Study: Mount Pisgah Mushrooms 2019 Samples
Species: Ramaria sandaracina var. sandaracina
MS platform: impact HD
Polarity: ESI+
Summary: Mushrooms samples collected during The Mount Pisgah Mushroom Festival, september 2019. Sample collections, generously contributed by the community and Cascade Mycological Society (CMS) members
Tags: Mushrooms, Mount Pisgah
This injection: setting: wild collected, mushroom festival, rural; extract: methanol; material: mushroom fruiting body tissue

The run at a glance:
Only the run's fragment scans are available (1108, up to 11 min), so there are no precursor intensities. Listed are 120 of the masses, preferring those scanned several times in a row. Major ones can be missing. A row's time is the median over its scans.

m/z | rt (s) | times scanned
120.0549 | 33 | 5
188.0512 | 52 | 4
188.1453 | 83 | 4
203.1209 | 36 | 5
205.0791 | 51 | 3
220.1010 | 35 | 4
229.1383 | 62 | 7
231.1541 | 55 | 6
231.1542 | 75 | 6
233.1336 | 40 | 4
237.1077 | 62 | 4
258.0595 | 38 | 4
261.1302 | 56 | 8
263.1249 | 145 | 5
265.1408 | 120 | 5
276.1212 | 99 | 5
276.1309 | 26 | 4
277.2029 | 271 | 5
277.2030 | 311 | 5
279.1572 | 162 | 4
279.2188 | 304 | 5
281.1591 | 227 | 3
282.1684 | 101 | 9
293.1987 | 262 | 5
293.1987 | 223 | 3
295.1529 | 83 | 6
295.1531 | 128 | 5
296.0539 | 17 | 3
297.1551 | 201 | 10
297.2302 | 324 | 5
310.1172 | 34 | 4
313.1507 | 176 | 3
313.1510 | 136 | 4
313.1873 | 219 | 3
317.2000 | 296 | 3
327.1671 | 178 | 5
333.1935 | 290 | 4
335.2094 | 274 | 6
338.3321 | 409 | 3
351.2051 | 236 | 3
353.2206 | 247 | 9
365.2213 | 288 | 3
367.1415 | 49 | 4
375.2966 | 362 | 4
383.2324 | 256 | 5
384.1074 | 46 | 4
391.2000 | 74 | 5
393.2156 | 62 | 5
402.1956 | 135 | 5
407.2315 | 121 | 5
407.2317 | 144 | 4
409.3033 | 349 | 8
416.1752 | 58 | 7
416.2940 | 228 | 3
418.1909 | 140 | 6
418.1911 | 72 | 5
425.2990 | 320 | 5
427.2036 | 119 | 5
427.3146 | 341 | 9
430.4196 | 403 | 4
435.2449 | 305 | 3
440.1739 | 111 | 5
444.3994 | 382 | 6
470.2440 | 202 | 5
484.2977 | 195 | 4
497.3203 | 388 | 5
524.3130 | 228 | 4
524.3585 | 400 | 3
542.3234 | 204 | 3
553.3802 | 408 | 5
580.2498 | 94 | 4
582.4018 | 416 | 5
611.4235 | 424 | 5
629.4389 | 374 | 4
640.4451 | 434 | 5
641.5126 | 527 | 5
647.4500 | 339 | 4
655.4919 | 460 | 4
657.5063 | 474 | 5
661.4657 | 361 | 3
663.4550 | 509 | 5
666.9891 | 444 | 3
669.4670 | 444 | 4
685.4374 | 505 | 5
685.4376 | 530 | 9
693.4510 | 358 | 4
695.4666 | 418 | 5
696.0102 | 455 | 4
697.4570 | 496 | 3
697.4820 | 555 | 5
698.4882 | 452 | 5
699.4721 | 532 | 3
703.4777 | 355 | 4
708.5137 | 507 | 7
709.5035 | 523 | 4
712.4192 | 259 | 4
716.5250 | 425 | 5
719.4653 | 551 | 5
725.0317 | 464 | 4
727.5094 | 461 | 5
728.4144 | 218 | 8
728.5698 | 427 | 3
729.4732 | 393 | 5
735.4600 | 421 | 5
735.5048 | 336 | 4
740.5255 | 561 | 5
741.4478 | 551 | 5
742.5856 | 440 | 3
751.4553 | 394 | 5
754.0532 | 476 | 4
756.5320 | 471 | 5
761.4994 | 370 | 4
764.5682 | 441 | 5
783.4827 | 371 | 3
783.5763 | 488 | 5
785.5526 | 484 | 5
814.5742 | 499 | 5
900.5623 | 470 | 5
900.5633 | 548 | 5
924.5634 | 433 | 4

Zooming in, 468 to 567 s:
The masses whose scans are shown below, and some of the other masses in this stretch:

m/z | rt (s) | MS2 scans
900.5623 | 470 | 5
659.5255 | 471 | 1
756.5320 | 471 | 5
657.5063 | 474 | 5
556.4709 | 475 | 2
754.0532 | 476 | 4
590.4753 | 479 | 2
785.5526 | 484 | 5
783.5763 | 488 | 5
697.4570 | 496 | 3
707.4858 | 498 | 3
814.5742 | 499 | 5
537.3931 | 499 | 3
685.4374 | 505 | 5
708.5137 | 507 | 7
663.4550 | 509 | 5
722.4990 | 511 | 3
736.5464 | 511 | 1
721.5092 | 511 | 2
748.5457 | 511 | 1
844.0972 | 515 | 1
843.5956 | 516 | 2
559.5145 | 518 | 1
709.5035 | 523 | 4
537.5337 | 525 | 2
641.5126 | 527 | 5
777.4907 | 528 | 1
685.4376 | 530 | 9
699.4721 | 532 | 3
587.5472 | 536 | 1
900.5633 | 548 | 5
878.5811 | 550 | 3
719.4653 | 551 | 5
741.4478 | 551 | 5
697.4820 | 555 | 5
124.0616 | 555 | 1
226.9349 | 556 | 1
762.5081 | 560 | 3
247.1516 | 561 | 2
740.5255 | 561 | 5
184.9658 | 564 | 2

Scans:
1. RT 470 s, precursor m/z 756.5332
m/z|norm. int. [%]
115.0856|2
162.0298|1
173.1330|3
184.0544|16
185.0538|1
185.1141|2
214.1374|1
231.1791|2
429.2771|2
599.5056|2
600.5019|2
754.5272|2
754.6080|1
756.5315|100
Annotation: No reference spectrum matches. Formula: undetermined. Low-mass fragments fit 173.1330 C13H17+.

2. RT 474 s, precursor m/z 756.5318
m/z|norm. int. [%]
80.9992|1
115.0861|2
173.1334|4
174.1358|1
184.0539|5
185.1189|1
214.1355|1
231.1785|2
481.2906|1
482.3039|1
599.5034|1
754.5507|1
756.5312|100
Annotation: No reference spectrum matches. Formula: undetermined. Low-mass fragments fit 173.1334 C13H17+, 115.0861 C5H11N2O+.

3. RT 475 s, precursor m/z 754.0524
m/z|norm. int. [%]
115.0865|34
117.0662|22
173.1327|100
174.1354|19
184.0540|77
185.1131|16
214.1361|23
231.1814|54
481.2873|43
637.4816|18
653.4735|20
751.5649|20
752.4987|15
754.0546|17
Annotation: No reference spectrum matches. Formula: undetermined. Low-mass fragments fit 173.1327 C13H17+, 115.0865 C5H11N2O+.

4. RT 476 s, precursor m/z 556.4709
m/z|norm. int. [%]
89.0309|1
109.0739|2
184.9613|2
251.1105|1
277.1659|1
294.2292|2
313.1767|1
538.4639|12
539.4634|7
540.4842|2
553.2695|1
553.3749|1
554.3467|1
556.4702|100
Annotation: Ion formula probably C36H62NO3+. A better scan would help confirm this.

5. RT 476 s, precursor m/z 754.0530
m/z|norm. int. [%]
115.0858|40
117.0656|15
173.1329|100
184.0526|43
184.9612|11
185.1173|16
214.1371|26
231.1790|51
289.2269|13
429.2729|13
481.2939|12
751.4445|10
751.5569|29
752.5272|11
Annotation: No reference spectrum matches. Formula: undetermined. Low-mass fragments fit 173.1329 C13H17+, 117.0656 C4H9N2O2+, 115.0858 C5H11N2O+.

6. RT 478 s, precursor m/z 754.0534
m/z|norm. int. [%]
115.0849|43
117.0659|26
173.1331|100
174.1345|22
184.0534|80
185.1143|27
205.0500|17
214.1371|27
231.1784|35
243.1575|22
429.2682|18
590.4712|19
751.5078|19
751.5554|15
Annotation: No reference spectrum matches. Formula: undetermined. Low-mass fragments fit 173.1331 C13H17+, 117.0659 C4H9N2O2+.

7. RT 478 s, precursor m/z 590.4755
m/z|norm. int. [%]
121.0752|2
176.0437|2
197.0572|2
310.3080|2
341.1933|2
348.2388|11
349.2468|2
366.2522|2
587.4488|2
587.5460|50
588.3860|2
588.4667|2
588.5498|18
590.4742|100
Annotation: Ion formula probably C34H65NNaO5+.

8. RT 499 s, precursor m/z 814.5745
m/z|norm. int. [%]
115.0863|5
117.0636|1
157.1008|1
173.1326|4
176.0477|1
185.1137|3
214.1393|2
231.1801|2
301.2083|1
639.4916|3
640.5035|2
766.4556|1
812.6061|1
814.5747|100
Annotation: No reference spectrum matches. Formula: undetermined. Low-mass fragments fit 173.1326 C13H17+, 157.1008 C12H13+, 115.0863 C5H11N2O+.

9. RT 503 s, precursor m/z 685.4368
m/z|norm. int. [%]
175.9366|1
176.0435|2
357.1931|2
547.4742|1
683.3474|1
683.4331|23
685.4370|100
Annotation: Ion formula probably C42H63NaO4P+. This ion alone may not settle the call.

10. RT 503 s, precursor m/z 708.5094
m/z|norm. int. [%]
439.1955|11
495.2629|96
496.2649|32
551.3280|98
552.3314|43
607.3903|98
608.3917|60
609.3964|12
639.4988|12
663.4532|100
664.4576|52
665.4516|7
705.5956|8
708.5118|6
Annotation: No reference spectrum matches. Ranked ion formulas (unconfirmed): C37H76NO7P2+, score 0.20.

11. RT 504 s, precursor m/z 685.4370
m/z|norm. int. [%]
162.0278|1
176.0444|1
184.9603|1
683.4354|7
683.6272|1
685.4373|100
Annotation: Composition C42H63NaO4P+; not identified further. This ion alone may not settle the call.

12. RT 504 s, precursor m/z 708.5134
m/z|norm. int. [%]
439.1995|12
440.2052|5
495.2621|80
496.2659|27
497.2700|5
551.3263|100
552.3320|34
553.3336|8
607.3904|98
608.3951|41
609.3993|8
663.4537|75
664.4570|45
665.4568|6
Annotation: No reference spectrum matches. Ranked ion formulas (unconfirmed): C37H76NO7P2+, score 0.08. Mass differences fit C2H7N to 663.4537.

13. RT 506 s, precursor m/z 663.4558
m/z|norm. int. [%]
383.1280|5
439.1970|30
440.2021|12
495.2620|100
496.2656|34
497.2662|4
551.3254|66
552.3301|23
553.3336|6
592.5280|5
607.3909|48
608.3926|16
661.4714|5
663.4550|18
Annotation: Ion formula probably C42H64O4P+. This ion alone may not settle the call.

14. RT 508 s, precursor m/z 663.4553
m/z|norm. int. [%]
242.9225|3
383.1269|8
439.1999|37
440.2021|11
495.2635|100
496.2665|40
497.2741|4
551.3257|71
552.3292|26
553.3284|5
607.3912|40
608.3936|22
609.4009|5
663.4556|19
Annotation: [M+H]+, C42H63O4P, CC(C)(C)c1ccc(OP(=O)(Oc2ccc(C(C)(C)C)cc2C(C)(C)C)Oc2ccc(C(C)(C)C)cc2C(C)(C)C)c(C(C)(C)C)c1, Tris(2,4-di-tert-butylphenyl)phosphate [level 2].
Fragment ions: 663.4556 = C42H64O4P+ (precursor); 607.3912 = C38H56O4P+ (C4H8 lost); 551.3257 = C34H48O4P+; 495.2635 = C30H40O4P+

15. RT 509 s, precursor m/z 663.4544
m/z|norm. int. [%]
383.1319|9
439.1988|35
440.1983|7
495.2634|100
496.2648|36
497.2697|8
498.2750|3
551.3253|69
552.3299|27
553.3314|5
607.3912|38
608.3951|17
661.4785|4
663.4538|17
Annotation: Neutral formula C42H63O4P ([M+H]+); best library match Tris(2,4-di-tert-butylphenyl)phosphate, SMILES CC(C)(C)c1cc(C(C)(C)C)ccc1OP(=O)(Oc1ccc(C(C)(C)C)cc1C(C)(C)C)Oc1ccc(C(C)(C)C)cc1C(C)(C)C.
Fragment ions: 663.4538 = C42H64O4P+ (precursor); 607.3912 = C38H56O4P+ (C4H8 lost); 495.2634 = C30H40O4P+

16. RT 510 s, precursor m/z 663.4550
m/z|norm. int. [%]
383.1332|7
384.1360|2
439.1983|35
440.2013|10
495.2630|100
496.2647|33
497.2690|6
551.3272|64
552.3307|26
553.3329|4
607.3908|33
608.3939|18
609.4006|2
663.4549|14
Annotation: Neutral formula C42H63O4P ([M+H]+); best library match Tris(2,4-di-tert-butylphenyl)phosphate, SMILES CC(C)(C)c1ccc(OP(=O)(Oc2ccc(C(C)(C)C)cc2C(C)(C)C)Oc2ccc(C(C)(C)C)cc2C(C)(C)C)c(C(C)(C)C)c1.
Fragment ions: 663.4549 = C42H64O4P+ (precursor); 607.3908 = C38H56O4P+ (C4H8 lost); 551.3272 = C34H48O4P+

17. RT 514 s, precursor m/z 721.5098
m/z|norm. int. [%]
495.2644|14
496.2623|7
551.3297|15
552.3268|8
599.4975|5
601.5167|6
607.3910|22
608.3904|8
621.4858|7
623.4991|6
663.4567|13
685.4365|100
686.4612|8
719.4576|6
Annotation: Ion formula probably C44H70N2O4P+. This ion alone may not settle the call. Much of the strong signal is not assigned to this ion.

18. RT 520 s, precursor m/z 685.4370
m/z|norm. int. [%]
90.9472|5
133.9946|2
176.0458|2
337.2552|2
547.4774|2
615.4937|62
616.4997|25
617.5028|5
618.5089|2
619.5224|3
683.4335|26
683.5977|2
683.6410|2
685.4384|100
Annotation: Ion formula probably C42H63NaO4P+. This ion alone may not settle the call. Much of the strong signal is not assigned to this ion.

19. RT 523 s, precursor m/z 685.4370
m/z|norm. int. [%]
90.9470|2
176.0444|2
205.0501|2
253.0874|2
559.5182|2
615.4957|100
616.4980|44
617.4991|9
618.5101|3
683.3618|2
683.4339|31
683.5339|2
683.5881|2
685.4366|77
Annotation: Ion formula probably C42H63NaO4P+. This ion alone may not settle the call. Much of the strong signal is not assigned to this ion.

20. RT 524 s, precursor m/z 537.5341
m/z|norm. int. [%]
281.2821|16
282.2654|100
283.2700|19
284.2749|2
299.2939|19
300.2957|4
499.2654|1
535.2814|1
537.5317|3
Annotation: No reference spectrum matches. Ranked ion formulas (unconfirmed): C34H69N2O2+, score 0.11.

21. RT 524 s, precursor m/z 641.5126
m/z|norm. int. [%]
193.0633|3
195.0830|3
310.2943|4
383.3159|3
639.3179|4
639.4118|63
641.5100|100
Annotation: Ion formula probably C39H70NaO5+. A better scan would help confirm this.

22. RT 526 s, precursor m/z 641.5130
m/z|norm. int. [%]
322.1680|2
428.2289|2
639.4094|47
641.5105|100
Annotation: Ion formula probably C39H70NaO5+. A better scan would help confirm this.

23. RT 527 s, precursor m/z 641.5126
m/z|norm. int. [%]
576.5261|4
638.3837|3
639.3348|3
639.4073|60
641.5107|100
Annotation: Ion formula probably C39H70NaO5+. A better scan would help confirm this.

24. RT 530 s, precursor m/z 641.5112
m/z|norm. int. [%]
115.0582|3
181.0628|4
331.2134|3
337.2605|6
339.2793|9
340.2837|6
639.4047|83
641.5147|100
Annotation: Ion formula probably C39H70NaO5+. A better scan would help confirm this.

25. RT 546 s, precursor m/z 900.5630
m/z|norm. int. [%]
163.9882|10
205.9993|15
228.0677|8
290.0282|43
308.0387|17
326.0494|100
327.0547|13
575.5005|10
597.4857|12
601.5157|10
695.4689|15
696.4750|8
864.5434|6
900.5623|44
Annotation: Ion formula probably C47H83NO13P+. The call may need more than this one scan.
Fragment ions: 900.5623 = C47H83NO13P+ (precursor); 601.5157 = C39H69O4+; 575.5005 = C37H67O4+; 205.9993 = C9H5NO3P+

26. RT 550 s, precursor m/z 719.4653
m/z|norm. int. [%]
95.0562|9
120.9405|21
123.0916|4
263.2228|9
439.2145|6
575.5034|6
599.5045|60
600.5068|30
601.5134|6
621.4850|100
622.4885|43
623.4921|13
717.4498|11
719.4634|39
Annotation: Tentatively the lipid PA 36:4 (C39H69O8P, [M+Na]+).

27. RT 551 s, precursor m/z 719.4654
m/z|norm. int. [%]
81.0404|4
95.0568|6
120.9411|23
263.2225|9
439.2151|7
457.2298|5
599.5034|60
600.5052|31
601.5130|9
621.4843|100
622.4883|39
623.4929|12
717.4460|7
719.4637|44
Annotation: Tentatively the lipid PA 36:4 (C39H69O8P, [M+Na]+).
Fragment ions: 719.4637 = C39H69NaO8P+ (precursor); 621.4843 = C39H66NaO4+ (H3PO4 lost); 599.5034 = C37H68NaO4+; 263.2225 = C14H31O4+

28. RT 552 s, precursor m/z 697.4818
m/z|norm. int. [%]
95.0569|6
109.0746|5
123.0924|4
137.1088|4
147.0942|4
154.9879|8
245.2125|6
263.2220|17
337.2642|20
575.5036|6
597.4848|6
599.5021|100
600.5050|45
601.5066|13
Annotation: Comes out with scan 26, and together they fit one molecule, C39H69O8P, as [M+Na]+ there and [M+H]+ here. That would make the ion C39H70O8P+.
Fragment ions: 599.5021 = C39H67O4+ (H3PO4 lost); 597.4848 = C39H65O4+; 575.5036 = C37H67O4+; 263.2220 = C14H31O4+

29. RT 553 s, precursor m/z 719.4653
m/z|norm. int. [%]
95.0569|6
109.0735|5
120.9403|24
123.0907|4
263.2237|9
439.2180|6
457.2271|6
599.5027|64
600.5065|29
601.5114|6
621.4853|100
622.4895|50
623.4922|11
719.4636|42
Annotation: Tentatively the lipid PA 36:4 (C39H69O8P, [M+Na]+).
Fragment ions: 719.4636 = C39H69NaO8P+ (precursor); 621.4853 = C39H66NaO4+ (H3PO4 lost); 599.5027 = C37H68NaO4+

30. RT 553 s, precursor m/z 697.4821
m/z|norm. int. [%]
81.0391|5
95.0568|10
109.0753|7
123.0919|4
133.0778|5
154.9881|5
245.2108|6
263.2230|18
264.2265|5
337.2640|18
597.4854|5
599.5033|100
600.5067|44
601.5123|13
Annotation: Comes out with scan 26, and the two masses fit one molecule, C39H69O8P, as [M+Na]+ there and [M+H]+ here. So this ion is probably C39H70O8P+.
Fragment ions: 599.5033 = C39H67O4+ (H3PO4 lost); 597.4854 = C39H65O4+; 263.2230 = C14H31O4+; 245.2108 = C14H29O3+

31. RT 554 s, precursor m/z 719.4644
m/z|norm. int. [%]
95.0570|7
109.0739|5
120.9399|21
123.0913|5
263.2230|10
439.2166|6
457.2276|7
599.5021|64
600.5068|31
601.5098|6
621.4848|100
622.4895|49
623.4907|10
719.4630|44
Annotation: Tentatively the lipid PA 36:4 (C39H69O8P, [M+Na]+).
Fragment ions: 719.4630 = C39H69NaO8P+ (precursor); 621.4848 = C39H66NaO4+ (H3PO4 lost); 599.5021 = C37H68NaO4+; 263.2230 = C14H31O4+

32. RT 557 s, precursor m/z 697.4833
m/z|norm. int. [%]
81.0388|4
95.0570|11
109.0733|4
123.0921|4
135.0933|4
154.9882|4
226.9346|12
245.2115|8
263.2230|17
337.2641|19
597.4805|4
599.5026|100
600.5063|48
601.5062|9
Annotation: Elutes with scan 26, and together they fit one molecule, C39H69O8P, as [M+Na]+ there and [M+H]+ here. So this ion is probably C39H70O8P+.
Fragment ions: 599.5026 = C39H67O4+ (H3PO4 lost); 263.2230 = C14H31O4+; 245.2115 = C14H29O3+

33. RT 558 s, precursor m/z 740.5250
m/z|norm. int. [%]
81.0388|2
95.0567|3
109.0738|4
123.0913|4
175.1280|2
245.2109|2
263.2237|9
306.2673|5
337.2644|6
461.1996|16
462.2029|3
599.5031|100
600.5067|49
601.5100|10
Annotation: PE 36:4, C41H74NO8P, [M+H]+; phosphatidylethanolamine by its class-specific fragments.
Fragment ions: 599.5031 = C39H67O4+

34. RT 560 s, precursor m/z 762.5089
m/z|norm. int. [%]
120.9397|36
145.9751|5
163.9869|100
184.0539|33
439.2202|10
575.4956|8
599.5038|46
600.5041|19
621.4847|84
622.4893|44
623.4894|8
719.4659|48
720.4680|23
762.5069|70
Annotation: Appears at about the same time as scan 33, and together they fit one molecule, C41H74NO8P, as [M+H]+ there and [M+Na]+ here. Likely the lipid PE 36:4 (C41H74NO8P, [M+Na]+). This ion alone may not settle the call.
Fragment ions: 762.5069 = C41H74NNaO8P+ (precursor); 719.4659 = C39H69NaO8P+ (C2H5N lost); 621.4847 = C39H66NaO4+

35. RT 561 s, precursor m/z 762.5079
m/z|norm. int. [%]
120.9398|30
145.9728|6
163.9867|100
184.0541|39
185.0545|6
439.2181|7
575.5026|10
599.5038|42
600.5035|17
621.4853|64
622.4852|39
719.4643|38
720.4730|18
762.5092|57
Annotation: Appears at about the same time as scan 33, and the two masses fit one molecule, C41H74NO8P, as [M+H]+ there and [M+Na]+ here. Likely the lipid PE 36:4 (C41H74NO8P, [M+Na]+). This ion alone may not settle the call.
Fragment ions: 762.5092 = C41H74NNaO8P+ (precursor); 720.4730 = C39H70NaO8P+•; 719.4643 = C39H69NaO8P+ (C2H5N lost); 621.4853 = C39H66NaO4+

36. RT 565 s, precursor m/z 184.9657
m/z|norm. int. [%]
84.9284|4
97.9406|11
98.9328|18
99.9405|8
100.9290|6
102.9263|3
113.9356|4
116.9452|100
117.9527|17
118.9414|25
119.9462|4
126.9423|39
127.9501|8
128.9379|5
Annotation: Likely inorganic or metal-containing ion.

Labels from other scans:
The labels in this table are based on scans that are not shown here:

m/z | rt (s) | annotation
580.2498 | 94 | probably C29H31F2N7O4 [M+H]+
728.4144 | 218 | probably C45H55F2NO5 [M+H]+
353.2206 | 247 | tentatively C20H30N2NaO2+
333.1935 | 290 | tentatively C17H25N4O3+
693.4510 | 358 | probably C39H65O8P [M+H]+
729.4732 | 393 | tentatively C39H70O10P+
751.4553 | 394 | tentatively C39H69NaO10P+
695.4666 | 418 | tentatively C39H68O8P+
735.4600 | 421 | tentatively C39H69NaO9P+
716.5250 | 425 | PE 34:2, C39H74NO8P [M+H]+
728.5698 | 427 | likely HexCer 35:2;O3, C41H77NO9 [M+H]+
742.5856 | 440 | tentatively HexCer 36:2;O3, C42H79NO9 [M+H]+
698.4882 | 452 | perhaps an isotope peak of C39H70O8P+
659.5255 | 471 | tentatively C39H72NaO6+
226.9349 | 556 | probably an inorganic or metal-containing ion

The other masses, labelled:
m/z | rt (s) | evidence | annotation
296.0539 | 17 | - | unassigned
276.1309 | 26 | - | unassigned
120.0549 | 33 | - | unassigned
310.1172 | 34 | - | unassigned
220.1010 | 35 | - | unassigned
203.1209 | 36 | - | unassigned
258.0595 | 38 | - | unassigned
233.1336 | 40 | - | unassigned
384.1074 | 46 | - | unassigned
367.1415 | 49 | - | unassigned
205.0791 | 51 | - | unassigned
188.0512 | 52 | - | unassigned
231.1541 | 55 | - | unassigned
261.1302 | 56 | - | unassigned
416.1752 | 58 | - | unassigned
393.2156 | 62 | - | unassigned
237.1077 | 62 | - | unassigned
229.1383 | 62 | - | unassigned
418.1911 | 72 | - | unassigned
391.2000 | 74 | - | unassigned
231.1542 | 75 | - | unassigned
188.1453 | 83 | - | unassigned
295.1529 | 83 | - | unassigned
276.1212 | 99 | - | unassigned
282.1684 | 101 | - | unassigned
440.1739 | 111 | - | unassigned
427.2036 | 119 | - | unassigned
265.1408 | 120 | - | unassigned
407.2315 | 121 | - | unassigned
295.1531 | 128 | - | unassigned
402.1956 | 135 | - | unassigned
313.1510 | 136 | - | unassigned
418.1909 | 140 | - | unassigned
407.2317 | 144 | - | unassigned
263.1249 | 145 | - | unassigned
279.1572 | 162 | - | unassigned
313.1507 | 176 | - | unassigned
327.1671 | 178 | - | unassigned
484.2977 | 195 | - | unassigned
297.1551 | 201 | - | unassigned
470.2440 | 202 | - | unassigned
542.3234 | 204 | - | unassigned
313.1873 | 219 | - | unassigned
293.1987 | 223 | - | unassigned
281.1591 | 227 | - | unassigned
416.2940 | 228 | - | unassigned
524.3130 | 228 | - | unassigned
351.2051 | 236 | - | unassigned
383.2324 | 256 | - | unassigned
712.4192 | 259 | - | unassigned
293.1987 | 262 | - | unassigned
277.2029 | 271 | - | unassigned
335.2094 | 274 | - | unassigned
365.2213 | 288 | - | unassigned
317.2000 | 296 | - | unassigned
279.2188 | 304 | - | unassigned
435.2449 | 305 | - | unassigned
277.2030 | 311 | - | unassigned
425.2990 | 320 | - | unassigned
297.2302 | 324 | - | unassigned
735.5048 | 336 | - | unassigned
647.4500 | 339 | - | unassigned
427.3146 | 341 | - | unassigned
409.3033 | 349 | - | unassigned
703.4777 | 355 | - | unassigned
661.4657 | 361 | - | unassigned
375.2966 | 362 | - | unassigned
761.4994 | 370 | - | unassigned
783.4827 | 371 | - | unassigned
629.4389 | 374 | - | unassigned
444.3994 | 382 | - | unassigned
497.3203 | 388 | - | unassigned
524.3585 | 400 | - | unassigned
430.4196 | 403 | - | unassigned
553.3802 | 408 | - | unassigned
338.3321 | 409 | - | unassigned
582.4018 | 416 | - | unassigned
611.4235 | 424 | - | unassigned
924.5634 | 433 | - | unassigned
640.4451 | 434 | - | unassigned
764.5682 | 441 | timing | probably [M+Na]+ of the molecule that gives 742.5856 (tentatively HexCer 36:2;O3)
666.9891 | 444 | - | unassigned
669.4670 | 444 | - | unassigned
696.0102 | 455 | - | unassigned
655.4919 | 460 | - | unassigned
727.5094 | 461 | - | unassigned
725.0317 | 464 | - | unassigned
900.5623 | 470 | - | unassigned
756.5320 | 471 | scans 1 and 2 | unassigned
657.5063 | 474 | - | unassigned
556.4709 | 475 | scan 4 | tentatively C36H62NO3+
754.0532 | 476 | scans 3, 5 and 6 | unassigned
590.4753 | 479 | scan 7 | tentatively C34H65NNaO5+
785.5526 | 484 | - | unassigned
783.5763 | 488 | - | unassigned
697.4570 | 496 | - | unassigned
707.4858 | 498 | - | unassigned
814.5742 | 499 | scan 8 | unassigned
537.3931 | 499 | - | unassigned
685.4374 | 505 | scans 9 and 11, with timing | probably [M+Na]+ of the molecule that gives 663.4550 (putatively Tris(2,4-di-tert-butylphenyl)phosphate), usually a lab contaminant
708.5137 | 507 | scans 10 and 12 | unassigned
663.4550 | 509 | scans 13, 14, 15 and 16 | putatively Tris(2,4-di-tert-butylphenyl)phosphate, C42H63O4P [M+H]+, usually a lab contaminant
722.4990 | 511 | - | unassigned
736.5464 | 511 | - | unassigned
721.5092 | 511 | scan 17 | tentatively C44H70N2O4P+ (the spectrum may be mixed)
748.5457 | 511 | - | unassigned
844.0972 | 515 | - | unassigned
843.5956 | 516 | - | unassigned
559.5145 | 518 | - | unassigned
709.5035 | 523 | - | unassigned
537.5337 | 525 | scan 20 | unassigned
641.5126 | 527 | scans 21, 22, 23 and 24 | tentatively C39H70NaO5+
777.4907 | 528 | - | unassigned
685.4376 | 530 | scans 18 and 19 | tentatively C42H63NaO4P+ (the spectrum may be mixed)
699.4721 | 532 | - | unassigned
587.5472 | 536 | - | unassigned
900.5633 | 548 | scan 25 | tentatively C47H83NO13P+
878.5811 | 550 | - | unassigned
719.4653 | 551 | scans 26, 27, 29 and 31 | tentatively PA 36:4, C39H69O8P [M+Na]+
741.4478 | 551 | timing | probably [M+2Na-H]+ of the molecule that gives 719.4653 (tentatively PA 36:4)
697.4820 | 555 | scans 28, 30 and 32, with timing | probably [M+H]+ of the molecule that gives 719.4653 (tentatively PA 36:4)
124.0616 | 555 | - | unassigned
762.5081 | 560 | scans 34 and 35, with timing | probably [M+Na]+ of the molecule that gives 740.5255 (PE 36:4)
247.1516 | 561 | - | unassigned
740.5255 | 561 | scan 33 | PE 36:4, C41H74NO8P [M+H]+
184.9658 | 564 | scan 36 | probably an inorganic or metal-containing ion

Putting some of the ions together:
- At 440 s, 2 masses probably come from one molecule, tentatively HexCer 36:2;O3 (C42H79NO9): 742.5856 [M+H]+ and 764.5682 [M+Na]+.
- At 509 s, 2 masses probably come from one molecule, putatively Tris(2,4-di-tert-butylphenyl)phosphate (C42H63O4P), usually a lab contaminant: 663.4550 [M+H]+ and 685.4374 [M+Na]+.
- At 551 s, 3 masses probably come from one molecule, tentatively PA 36:4 (C39H69O8P): 719.4653 [M+Na]+, 697.4820 [M+H]+ and 741.4478 [M+2Na-H]+.
- At 561 s, 2 masses probably come from one molecule, PE 36:4 (C41H74NO8P): 740.5255 [M+H]+ and 762.5081 [M+Na]+.